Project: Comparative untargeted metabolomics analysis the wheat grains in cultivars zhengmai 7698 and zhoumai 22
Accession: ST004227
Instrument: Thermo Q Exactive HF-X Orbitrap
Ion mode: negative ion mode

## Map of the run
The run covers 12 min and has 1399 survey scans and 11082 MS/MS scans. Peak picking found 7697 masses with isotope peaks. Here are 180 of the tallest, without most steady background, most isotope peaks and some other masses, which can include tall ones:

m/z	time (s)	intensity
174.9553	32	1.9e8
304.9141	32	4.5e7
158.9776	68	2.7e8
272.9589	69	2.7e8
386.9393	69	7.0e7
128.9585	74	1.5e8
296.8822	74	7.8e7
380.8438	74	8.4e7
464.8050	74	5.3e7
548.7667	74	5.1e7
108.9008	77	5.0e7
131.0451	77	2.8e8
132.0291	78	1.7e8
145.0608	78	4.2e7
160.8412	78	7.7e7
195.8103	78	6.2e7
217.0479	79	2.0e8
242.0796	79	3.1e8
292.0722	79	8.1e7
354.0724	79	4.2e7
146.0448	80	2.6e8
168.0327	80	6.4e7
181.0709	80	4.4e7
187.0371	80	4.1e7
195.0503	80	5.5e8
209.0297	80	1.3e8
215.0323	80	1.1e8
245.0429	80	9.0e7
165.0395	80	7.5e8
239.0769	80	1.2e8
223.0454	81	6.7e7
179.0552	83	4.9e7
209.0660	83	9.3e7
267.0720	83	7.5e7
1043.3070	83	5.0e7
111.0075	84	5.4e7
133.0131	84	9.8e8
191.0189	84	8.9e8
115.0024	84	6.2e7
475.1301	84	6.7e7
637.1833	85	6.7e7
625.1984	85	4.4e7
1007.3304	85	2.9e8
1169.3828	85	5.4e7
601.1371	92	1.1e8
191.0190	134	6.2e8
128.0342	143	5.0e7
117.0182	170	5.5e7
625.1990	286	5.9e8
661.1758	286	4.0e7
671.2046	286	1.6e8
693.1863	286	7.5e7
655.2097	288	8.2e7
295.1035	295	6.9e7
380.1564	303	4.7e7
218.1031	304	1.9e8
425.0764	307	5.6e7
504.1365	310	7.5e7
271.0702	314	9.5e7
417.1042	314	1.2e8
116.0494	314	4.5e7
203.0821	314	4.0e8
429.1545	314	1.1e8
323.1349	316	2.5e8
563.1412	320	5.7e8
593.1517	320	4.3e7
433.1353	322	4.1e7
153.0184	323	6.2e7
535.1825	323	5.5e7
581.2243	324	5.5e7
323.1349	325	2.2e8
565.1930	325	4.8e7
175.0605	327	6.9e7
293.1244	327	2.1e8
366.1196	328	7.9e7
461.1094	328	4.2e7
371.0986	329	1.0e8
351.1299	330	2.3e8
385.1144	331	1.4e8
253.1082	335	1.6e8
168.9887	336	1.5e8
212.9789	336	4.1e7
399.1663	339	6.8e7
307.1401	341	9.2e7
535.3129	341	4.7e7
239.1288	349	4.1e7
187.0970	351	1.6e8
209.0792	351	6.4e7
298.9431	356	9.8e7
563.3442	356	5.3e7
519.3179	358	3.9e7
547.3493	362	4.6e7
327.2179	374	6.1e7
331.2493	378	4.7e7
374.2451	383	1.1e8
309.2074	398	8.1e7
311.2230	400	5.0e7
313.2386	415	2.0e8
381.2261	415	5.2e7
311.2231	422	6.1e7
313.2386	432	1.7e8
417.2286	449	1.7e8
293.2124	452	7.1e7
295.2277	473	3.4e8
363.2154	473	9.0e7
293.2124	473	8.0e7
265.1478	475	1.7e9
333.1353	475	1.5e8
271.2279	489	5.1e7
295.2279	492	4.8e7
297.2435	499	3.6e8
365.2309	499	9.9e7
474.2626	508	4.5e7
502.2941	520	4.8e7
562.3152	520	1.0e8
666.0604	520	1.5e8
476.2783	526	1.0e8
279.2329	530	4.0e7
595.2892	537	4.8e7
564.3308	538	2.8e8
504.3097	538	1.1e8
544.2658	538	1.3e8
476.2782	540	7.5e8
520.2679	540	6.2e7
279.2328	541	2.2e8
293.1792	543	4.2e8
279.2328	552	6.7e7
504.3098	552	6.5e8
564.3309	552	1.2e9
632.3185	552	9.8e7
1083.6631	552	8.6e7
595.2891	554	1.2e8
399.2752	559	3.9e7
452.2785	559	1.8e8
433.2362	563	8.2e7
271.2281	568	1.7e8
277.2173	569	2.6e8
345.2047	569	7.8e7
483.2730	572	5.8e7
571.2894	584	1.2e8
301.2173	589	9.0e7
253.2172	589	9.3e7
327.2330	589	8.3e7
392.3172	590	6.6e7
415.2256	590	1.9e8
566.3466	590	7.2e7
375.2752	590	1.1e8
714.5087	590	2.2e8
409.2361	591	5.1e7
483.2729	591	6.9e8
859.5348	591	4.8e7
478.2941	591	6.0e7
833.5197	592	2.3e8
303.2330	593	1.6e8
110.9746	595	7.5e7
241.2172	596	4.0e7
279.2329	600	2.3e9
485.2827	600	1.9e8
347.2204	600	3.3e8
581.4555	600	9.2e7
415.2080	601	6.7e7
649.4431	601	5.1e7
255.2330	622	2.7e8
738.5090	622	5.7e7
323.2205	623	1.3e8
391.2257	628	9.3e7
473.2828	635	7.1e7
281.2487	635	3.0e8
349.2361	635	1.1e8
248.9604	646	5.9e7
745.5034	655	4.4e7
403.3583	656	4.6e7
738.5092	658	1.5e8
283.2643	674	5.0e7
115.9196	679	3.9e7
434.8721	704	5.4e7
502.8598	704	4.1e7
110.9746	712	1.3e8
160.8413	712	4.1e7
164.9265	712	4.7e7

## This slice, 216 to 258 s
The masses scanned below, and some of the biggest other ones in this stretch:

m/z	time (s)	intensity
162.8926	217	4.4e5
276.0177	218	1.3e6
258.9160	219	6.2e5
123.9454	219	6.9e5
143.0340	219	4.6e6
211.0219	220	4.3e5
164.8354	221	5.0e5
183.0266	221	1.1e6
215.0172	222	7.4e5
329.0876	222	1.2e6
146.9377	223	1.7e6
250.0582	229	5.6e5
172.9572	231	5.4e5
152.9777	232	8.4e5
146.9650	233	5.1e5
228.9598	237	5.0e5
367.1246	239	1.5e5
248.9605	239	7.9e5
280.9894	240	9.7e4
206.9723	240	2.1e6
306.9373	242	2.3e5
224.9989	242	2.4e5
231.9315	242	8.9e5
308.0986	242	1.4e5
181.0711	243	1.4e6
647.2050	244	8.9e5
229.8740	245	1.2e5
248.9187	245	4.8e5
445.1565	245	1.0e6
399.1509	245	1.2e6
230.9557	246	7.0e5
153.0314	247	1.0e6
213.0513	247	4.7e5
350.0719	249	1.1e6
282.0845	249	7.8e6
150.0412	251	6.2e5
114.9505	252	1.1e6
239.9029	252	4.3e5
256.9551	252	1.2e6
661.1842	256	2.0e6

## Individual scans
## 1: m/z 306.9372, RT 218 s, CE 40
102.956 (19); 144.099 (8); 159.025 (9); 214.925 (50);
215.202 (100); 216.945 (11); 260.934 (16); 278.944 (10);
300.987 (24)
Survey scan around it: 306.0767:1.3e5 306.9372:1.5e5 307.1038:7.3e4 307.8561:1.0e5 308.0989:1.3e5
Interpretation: Likely inorganic or metal-containing ion. This scan alone may not settle the call. The spectrum may be mixed.

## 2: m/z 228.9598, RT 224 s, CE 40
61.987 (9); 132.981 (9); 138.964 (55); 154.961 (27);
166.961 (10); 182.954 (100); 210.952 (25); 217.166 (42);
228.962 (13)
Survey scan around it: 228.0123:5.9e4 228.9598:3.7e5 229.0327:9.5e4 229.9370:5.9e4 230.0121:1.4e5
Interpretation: Likely inorganic or metal-containing ion.

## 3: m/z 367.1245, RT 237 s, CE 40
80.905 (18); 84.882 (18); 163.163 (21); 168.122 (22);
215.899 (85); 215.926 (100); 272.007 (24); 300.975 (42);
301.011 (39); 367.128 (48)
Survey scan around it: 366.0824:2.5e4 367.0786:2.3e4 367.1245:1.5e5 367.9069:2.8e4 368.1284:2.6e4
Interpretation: Tentative composition C14H23O11-. This scan alone may not settle the call. Much of the strong signal is not assigned to this ion.

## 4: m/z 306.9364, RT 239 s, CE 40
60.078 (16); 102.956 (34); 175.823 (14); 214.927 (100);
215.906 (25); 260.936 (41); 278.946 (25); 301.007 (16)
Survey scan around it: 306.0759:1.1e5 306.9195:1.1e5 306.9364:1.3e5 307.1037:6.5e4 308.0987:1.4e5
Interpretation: Likely inorganic or metal-containing ion. The spectrum may be mixed.

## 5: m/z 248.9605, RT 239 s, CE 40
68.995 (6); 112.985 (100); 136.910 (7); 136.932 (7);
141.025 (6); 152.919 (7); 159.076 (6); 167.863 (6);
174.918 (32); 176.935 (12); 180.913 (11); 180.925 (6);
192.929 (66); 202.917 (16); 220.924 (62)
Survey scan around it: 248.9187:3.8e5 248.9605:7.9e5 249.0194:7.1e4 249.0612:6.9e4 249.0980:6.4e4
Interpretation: Likely inorganic or metal-containing ion.

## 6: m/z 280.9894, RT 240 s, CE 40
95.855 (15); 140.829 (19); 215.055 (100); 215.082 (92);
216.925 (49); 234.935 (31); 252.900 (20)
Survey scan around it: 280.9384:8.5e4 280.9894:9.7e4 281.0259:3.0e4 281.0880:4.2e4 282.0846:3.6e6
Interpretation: Likely inorganic or metal-containing ion. This scan alone may not settle the call. The spectrum may be mixed.

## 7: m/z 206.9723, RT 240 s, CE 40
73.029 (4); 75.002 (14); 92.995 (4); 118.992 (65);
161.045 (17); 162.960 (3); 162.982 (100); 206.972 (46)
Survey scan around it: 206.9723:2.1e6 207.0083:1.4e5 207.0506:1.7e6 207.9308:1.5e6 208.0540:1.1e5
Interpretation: Neutral losses: CO2 to 162.982. The spectrum may be mixed.

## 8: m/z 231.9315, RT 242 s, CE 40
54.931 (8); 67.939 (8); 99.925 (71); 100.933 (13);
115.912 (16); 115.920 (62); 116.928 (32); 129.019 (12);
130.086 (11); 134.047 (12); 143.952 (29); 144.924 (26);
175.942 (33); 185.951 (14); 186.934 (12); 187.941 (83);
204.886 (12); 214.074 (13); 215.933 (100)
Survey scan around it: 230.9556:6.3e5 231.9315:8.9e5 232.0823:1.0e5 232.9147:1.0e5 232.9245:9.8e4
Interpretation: Likely inorganic or metal-containing ion.

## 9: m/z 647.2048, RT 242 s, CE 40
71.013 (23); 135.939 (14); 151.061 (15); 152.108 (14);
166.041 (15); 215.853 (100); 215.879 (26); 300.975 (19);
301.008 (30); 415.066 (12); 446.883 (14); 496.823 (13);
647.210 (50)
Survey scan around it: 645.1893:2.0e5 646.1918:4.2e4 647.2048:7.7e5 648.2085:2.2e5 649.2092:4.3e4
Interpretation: No confident match or formula.

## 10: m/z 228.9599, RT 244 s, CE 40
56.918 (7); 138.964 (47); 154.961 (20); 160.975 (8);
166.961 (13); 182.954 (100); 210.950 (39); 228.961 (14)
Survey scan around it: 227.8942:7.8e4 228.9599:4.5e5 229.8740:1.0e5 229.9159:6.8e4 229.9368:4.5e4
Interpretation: Likely inorganic or metal-containing ion.

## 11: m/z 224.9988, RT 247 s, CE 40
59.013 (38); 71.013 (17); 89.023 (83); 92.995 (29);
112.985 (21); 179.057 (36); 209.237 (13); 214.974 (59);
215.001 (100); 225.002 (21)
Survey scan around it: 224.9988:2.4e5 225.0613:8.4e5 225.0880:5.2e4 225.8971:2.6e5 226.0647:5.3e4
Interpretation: Not annotated. The spectrum may be mixed.

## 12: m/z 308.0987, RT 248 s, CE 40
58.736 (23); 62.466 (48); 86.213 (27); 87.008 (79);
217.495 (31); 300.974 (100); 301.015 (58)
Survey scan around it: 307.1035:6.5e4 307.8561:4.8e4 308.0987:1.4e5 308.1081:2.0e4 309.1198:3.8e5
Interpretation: Tentative composition C11H18NO9-. Much of the strong signal is not assigned to this ion.

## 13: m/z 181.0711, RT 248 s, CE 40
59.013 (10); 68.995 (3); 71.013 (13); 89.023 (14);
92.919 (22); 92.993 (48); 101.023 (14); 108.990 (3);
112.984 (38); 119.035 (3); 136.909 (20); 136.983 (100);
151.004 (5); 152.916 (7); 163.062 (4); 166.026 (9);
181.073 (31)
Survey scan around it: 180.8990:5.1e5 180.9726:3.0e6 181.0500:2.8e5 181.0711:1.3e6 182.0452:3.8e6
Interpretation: The ion is C6H13O6-. This scan alone may not settle the call. Much of the strong signal is not assigned to this ion. The spectrum may be mixed.

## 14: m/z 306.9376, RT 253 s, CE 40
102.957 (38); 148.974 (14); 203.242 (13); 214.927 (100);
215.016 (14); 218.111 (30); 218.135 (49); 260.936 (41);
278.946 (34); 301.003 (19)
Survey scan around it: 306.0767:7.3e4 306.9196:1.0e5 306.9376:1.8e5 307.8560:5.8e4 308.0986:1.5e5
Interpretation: Likely inorganic or metal-containing ion. The spectrum may be mixed.

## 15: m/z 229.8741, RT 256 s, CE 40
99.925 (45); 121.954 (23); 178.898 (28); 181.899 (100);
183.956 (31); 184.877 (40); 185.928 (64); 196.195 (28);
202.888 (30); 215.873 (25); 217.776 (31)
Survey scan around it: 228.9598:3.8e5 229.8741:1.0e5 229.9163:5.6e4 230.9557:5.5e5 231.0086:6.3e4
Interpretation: Likely inorganic or metal-containing ion. The spectrum may be mixed.

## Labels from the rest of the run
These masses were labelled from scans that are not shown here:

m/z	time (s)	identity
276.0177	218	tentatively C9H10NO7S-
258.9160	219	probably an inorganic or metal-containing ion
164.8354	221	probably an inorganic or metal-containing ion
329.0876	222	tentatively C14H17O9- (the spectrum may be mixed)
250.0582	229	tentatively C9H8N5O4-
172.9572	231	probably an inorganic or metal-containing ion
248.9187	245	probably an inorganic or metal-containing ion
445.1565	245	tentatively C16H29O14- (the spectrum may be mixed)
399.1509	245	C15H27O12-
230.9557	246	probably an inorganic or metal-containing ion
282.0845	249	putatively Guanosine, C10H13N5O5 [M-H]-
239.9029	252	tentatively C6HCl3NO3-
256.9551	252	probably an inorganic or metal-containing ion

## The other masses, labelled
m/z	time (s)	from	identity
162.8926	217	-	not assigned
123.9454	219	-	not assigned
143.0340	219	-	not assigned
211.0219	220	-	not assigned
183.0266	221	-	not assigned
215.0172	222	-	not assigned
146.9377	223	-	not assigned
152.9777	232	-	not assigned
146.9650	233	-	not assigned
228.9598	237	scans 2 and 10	probably an inorganic or metal-containing ion
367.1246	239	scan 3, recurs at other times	tentatively C14H23O11- (the spectrum may be mixed) (perhaps background, or a peak's tail)
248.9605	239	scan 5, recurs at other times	probably an inorganic or metal-containing ion (perhaps background, or a peak's tail)
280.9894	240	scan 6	probably an inorganic or metal-containing ion
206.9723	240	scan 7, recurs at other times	not assigned (perhaps background, or a peak's tail)
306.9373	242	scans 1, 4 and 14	probably an inorganic or metal-containing ion
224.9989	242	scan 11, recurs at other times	not assigned (perhaps background, or a peak's tail)
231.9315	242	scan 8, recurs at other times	probably an inorganic or metal-containing ion (perhaps background, or a peak's tail)
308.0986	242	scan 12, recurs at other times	tentatively C11H18NO9- (the spectrum may be mixed) (perhaps background, or a peak's tail)
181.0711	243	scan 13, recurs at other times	probably C6H13O6- (the spectrum may be mixed) (perhaps background, or a peak's tail)
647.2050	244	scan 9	not assigned
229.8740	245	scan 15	probably an inorganic or metal-containing ion
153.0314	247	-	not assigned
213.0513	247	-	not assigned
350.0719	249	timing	probably [M-H+HCOONa]- of the molecule that gives 282.0845 (putatively Guanosine)
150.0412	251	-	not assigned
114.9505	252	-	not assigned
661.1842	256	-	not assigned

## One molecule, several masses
- At 249 s, 2 masses probably come from one molecule, putatively Guanosine (C10H13N5O5): 282.0845 [M-H]- and 350.0719 [M-H+HCOONa]-.